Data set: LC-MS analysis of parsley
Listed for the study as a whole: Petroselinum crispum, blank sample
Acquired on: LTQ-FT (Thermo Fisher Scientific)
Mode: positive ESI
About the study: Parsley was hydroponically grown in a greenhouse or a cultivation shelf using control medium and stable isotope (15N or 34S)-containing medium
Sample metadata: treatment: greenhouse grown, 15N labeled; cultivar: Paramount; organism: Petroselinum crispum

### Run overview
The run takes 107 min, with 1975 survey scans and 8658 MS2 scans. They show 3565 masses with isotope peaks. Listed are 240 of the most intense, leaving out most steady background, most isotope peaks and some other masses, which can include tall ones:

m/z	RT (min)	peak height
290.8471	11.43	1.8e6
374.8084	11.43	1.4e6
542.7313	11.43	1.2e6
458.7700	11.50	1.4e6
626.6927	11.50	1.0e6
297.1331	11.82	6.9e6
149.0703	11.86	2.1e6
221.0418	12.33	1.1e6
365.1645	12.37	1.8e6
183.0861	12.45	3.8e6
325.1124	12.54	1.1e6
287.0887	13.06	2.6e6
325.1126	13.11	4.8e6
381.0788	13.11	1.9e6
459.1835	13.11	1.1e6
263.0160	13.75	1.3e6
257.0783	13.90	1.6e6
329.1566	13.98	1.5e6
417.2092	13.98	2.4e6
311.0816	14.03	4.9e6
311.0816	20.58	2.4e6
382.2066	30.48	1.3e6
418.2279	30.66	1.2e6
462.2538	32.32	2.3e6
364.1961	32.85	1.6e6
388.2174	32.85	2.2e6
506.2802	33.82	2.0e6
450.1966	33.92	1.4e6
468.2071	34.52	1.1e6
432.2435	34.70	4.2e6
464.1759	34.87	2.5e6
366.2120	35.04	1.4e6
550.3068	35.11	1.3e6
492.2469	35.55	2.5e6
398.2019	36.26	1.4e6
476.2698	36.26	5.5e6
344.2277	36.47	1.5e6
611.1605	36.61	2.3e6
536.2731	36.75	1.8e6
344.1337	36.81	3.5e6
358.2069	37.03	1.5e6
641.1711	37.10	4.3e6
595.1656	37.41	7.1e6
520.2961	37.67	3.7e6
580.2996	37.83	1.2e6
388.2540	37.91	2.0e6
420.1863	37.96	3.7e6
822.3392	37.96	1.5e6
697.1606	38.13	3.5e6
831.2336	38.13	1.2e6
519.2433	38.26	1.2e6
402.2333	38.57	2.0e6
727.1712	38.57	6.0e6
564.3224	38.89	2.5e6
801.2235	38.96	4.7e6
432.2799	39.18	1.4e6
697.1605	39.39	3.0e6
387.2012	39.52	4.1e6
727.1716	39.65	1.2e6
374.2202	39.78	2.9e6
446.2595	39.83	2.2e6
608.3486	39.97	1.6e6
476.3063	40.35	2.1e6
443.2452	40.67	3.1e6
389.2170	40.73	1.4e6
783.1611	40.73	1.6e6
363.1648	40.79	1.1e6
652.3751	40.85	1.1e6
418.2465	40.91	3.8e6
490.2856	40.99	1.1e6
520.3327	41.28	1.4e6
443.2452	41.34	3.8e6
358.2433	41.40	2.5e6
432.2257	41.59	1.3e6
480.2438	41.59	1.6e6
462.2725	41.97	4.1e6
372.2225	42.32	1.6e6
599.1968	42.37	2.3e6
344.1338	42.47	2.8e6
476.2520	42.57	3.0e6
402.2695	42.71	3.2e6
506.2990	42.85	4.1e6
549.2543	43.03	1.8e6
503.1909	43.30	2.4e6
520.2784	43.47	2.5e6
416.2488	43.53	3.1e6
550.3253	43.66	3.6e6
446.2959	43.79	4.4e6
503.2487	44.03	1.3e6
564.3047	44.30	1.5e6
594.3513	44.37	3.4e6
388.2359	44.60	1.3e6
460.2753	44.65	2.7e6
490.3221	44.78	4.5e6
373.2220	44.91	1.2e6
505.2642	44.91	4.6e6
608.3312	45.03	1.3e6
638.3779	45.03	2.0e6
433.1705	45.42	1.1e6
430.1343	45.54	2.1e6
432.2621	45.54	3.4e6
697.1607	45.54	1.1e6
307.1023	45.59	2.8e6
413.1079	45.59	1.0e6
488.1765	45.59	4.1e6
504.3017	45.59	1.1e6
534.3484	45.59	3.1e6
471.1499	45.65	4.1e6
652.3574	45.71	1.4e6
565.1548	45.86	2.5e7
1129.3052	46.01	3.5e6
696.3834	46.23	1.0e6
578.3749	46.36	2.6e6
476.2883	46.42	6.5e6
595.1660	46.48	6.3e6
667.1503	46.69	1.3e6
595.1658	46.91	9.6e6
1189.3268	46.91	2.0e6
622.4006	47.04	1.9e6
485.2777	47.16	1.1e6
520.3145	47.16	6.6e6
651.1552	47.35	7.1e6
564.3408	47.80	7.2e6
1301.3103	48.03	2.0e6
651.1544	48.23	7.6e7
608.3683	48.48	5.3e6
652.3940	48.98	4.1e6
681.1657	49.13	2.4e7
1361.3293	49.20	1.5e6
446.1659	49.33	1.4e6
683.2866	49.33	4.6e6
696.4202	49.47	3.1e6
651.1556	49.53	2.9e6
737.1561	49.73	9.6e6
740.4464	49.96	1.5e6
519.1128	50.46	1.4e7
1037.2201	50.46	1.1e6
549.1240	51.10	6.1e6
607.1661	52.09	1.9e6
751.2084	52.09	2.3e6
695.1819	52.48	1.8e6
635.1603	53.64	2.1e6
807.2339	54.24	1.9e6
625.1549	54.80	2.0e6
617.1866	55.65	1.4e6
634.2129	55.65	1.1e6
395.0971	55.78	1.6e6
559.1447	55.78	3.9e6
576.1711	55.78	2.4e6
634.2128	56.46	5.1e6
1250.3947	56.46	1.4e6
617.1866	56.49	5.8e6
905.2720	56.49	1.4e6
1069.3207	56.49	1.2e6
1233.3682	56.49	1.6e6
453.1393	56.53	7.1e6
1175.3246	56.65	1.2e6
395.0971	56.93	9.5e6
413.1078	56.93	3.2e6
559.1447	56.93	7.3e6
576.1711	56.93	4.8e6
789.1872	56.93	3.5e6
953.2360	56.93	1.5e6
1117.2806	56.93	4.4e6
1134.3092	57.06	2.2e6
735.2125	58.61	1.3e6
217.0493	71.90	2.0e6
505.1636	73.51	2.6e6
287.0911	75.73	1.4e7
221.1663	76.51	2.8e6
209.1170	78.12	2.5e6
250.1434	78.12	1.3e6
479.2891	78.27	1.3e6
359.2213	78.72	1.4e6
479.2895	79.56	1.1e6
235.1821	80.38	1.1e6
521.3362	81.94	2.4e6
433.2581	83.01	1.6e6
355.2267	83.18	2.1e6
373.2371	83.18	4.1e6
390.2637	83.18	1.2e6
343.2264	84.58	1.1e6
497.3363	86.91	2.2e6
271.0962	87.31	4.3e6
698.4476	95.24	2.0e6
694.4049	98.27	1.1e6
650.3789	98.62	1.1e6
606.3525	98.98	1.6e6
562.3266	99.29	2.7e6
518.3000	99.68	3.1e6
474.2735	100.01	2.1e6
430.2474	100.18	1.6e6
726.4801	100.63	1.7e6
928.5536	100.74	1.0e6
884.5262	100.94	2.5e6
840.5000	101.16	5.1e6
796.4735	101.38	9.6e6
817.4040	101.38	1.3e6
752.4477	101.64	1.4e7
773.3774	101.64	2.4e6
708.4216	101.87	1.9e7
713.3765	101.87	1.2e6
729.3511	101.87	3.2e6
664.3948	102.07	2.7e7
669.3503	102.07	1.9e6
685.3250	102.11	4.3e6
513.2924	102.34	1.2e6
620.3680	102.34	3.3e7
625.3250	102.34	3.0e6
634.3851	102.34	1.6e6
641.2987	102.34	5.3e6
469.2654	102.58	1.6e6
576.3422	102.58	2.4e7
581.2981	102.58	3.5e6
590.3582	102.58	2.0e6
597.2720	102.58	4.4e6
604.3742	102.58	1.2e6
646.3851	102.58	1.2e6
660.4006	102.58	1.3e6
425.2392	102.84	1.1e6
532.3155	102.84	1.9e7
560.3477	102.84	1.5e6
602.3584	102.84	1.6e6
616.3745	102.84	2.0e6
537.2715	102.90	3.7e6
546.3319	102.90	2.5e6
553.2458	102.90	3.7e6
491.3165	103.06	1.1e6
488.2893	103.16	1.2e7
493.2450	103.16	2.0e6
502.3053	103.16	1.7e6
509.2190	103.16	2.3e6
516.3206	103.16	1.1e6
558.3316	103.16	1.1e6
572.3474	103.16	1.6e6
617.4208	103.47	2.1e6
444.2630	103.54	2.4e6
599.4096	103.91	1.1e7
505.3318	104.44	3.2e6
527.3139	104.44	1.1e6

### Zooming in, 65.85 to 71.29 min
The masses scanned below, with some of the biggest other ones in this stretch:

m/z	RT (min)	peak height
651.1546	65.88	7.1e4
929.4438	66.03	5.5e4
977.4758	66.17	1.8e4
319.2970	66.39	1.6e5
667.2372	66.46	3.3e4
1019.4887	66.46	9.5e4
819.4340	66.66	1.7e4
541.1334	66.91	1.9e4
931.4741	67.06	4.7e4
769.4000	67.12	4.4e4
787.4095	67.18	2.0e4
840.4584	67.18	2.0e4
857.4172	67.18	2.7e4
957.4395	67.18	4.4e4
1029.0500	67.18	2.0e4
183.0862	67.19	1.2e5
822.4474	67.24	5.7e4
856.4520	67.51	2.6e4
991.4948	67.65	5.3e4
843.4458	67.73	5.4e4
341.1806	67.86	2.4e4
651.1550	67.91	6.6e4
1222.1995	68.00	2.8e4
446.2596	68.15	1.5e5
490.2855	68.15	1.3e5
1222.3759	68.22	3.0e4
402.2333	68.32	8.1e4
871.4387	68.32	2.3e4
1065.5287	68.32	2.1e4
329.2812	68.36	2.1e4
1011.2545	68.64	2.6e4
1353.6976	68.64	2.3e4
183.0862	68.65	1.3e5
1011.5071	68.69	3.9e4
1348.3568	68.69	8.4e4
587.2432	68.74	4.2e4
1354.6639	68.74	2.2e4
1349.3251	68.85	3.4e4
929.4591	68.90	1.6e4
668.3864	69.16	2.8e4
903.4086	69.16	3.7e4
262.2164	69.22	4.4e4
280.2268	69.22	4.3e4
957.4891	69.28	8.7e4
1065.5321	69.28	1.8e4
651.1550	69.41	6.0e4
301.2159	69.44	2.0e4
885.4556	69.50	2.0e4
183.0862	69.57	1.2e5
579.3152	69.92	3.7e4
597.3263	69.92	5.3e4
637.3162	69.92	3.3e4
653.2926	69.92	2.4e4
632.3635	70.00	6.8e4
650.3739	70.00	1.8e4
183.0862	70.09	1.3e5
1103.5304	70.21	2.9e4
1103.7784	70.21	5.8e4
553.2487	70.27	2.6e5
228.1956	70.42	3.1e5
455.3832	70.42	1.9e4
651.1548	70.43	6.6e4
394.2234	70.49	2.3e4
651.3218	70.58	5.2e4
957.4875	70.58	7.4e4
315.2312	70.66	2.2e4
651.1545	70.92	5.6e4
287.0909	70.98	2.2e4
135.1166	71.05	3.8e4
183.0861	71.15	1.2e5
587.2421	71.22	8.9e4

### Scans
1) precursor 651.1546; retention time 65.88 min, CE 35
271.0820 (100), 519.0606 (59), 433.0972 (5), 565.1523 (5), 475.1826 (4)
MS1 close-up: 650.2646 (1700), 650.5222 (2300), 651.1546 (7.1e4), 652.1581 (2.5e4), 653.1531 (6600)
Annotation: Tentative formulas, best first: C23H32N4O16P+, score 0.15.

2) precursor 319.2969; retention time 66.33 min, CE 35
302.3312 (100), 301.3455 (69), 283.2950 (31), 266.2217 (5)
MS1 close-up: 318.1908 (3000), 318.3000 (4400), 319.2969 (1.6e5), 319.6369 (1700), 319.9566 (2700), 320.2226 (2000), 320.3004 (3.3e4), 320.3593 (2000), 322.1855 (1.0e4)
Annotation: Best ion formula, uncertain: C20H40NaO+. Some main peaks are unassigned, so the spectrum may be mixed.

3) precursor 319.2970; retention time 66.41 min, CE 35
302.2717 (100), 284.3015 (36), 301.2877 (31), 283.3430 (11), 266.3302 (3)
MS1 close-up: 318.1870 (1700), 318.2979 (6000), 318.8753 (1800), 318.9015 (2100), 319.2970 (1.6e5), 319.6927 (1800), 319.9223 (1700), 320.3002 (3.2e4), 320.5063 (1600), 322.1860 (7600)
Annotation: Neutral losses: NH3 to 302.2717, H2O to 301.2877.

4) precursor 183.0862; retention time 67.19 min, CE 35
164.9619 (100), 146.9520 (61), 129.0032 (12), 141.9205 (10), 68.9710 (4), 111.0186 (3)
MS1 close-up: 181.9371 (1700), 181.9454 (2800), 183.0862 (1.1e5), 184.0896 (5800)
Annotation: Best ion formula, uncertain: C6H15O6+. Some main peaks are unassigned, so the spectrum may be mixed.

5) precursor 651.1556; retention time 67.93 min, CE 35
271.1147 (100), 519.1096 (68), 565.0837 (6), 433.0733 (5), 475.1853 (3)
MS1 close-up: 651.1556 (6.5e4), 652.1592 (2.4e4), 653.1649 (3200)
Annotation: Tentative formulas, best first: C21H37N2O17P2+, score 0.36.

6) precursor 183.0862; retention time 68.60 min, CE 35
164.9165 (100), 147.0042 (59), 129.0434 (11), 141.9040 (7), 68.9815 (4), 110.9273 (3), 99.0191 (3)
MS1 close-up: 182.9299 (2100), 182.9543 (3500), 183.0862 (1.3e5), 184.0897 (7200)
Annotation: Best ion formula, uncertain: C6H15O6+. Some main peaks are unassigned, so the spectrum may be mixed.

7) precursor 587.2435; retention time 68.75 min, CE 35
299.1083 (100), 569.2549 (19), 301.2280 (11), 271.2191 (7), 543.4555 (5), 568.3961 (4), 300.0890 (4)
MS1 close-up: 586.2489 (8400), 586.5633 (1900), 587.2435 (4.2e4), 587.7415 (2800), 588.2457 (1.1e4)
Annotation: Unassigned.

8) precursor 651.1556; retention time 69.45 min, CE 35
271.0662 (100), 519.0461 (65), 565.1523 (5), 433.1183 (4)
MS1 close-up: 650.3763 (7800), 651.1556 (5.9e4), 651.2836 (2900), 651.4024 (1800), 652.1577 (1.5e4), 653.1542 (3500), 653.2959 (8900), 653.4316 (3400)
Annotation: Best ion formula, uncertain: C29H31O17+. This spectrum alone may not be enough to confirm it. Confidence 0.84.
Peak assignments: 271.0662 C8H15O10+

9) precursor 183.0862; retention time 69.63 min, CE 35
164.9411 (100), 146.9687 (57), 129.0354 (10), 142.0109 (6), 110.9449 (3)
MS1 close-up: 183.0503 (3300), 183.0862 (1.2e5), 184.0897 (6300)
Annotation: Best ion formula, uncertain: C6H15O6+. Some main peaks are unassigned, so the spectrum may be mixed.

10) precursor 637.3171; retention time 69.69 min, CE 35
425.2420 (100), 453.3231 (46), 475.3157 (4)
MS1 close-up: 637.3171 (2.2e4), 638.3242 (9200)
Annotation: Tentative formulas, best first: C28H49N2O14+, score 0.44.

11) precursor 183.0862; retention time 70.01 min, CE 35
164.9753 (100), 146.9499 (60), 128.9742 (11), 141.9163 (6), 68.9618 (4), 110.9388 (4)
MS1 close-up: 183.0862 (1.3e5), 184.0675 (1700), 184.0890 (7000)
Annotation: Best ion formula, uncertain: C6H15O6+. Some main peaks are unassigned, so the spectrum may be mixed.

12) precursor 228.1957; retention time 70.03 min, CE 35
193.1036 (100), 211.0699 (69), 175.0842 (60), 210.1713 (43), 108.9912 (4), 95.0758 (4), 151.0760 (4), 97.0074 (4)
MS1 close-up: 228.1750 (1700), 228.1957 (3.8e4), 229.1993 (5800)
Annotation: Best ion formula, uncertain: C13H26NO2+. Some main peaks are unassigned, so the spectrum may be mixed.

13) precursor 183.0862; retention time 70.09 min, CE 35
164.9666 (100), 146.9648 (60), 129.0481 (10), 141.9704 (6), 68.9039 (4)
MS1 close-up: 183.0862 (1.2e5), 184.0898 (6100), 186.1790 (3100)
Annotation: Best ion formula, uncertain: C6H15O6+. Some main peaks are unassigned, so the spectrum may be mixed.

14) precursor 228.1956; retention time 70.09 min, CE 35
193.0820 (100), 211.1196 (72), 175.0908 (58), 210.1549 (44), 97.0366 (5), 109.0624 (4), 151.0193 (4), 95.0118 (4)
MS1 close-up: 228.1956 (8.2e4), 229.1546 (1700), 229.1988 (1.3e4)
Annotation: Best ion formula, uncertain: C13H26NO2+. This scan alone may not settle the call. Some main peaks are unassigned, so the spectrum may be mixed.

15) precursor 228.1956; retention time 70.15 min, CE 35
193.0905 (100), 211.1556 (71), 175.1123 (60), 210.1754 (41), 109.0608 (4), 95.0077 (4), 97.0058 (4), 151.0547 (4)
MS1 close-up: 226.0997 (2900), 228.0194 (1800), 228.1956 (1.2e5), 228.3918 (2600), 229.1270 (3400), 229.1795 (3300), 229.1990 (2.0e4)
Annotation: Best ion formula, uncertain: C13H26NO2+. Some main peaks are unassigned, so the spectrum may be mixed.

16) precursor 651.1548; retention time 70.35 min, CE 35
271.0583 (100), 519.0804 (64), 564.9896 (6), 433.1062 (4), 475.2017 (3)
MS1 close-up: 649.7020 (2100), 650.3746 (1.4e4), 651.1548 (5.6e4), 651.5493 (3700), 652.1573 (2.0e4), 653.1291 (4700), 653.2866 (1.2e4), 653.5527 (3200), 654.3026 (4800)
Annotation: Tentative formulas, best first: C23H32N4O16P+, score 0.09.

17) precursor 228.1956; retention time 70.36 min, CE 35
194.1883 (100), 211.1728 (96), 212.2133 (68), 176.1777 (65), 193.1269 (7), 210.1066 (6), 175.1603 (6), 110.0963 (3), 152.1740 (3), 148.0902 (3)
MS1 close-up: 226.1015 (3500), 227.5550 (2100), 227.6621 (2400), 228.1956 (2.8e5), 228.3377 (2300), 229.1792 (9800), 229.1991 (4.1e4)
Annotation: Best ion formula, uncertain: C13H26NO2+. Some main peaks are unassigned, so the spectrum may be mixed.

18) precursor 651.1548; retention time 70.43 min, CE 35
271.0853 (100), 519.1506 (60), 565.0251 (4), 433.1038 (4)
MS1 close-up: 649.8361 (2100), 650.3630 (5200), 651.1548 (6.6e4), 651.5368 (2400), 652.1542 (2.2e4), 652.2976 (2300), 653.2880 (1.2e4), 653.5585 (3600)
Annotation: Tentative formulas, best first: C21H37N2O17P2+, score 0.09.

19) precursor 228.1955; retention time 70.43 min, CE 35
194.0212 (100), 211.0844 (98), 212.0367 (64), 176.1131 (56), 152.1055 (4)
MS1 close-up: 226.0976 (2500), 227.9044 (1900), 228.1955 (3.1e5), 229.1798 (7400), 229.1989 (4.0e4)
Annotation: Best ion formula, uncertain: C13H26NO2+. Some main peaks are unassigned, so the spectrum may be mixed.

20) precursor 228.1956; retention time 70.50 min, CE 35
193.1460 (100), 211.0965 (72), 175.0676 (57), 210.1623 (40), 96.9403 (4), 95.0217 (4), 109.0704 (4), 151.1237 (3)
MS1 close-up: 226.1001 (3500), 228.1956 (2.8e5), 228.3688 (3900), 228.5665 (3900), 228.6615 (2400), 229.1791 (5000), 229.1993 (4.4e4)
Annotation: Best ion formula, uncertain: C13H26NO2+.

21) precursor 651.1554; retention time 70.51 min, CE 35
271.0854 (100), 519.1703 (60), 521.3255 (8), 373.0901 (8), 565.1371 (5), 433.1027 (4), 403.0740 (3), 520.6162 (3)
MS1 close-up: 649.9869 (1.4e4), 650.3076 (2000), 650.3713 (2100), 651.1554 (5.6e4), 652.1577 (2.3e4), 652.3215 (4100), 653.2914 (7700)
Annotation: Tentative formulas, best first: C21H37N2O17P2+, score 0.31.

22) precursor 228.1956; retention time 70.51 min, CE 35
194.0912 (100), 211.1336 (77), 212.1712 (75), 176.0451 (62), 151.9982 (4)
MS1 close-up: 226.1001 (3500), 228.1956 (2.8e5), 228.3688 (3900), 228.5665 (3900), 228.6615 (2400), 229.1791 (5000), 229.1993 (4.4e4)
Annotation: Best ion formula, uncertain: C13H26NO2+. Some main peaks are unassigned, so the spectrum may be mixed.

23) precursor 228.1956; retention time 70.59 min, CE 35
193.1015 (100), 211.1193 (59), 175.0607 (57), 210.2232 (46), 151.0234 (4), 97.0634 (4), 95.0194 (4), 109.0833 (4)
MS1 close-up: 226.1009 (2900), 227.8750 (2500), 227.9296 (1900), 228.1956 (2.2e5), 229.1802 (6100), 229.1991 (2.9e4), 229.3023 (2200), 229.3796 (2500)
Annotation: Best ion formula, uncertain: C13H26NO2+. Some main peaks are unassigned, so the spectrum may be mixed.

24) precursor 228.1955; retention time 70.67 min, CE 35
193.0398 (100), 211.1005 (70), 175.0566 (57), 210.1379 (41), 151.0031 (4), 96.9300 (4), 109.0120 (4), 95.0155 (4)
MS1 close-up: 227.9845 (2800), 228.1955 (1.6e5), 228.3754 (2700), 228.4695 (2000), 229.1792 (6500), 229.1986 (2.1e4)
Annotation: Best ion formula, uncertain: C13H26NO2+. Some main peaks are unassigned, so the spectrum may be mixed.

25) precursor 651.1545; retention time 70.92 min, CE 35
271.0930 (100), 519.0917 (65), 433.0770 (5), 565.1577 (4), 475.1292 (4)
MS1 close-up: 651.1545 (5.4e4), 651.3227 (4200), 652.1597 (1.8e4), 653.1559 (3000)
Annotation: Tentative formulas, best first: C27H32NaO17+, score 0.40.

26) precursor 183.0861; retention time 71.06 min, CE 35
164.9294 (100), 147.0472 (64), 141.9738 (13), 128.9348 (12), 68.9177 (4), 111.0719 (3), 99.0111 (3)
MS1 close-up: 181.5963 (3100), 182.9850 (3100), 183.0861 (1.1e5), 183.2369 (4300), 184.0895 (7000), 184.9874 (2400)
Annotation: Best ion formula, uncertain: C6H15O6+. Some main peaks are unassigned, so the spectrum may be mixed.

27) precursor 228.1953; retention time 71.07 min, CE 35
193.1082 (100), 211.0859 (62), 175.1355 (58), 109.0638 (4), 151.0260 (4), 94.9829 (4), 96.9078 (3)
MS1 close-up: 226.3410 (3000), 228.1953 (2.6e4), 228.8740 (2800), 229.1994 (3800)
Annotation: Best ion formula, uncertain: C13H26NO2+. Some main peaks are unassigned, so the spectrum may be mixed.

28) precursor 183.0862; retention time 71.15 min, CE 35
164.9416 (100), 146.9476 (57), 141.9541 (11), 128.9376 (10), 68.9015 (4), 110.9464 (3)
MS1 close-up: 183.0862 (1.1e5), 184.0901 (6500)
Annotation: Best ion formula, uncertain: C6H15O6+. Some main peaks are unassigned, so the spectrum may be mixed.

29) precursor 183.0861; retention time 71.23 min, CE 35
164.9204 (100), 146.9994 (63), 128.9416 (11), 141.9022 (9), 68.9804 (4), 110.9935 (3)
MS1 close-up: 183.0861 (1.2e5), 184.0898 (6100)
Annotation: Best ion formula, uncertain: C6H15O6+. Some main peaks are unassigned, so the spectrum may be mixed.

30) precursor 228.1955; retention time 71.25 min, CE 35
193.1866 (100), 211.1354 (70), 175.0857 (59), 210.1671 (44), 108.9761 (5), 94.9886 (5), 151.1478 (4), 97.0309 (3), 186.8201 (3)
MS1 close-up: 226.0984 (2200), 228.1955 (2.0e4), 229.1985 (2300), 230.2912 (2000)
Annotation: Best ion formula, uncertain: C13H26NO2+. This scan alone may not settle the call. Some main peaks are unassigned, so the spectrum may be mixed.

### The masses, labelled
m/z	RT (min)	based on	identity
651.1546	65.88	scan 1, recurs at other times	unknown (perhaps background, or a peak's tail)
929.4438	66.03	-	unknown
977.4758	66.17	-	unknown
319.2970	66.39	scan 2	tentatively C20H40NaO+ (the spectrum may be mixed)
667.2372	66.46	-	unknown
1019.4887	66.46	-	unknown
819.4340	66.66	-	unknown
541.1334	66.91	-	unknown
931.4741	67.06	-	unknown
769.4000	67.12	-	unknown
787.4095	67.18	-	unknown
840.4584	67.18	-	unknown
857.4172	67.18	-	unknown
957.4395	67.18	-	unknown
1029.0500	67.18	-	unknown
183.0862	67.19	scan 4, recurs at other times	tentatively C6H15O6+ (the spectrum may be mixed) (perhaps background, or a peak's tail)
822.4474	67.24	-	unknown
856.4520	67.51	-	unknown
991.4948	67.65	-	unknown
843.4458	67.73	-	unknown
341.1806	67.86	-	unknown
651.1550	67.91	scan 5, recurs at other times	unknown (perhaps background, or a peak's tail)
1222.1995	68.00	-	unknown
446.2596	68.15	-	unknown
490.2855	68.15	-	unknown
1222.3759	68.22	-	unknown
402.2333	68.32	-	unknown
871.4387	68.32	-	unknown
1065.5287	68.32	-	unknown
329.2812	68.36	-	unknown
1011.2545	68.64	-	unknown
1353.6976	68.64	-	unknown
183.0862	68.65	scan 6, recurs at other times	tentatively C6H15O6+ (the spectrum may be mixed) (perhaps background, or a peak's tail)
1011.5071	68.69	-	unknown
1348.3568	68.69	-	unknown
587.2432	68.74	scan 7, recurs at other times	unknown (perhaps background, or a peak's tail)
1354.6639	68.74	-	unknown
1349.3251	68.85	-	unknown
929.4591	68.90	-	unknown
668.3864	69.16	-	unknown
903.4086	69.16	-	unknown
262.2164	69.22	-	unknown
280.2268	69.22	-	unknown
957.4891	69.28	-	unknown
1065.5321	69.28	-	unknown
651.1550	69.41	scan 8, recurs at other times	tentatively C29H31O17+ (perhaps background, or a peak's tail)
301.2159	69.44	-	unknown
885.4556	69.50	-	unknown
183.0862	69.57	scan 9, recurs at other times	tentatively C6H15O6+ (the spectrum may be mixed) (perhaps background, or a peak's tail)
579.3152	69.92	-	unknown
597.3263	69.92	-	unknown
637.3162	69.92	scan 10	unknown
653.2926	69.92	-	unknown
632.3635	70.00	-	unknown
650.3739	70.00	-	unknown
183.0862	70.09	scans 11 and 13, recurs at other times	tentatively C6H15O6+ (the spectrum may be mixed) (perhaps background, or a peak's tail)
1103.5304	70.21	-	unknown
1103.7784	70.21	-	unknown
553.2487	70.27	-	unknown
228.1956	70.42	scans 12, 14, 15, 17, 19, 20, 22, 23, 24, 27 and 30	tentatively C13H26NO2+ (the spectrum may be mixed)
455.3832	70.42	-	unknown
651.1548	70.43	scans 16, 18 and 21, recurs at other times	unknown (perhaps background, or a peak's tail)
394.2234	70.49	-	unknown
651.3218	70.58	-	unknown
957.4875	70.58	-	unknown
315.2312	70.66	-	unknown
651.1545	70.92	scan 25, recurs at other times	unknown (perhaps background, or a peak's tail)
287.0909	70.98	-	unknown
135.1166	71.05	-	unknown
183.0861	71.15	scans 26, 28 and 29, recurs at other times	tentatively C6H15O6+ (the spectrum may be mixed) (perhaps background, or a peak's tail)
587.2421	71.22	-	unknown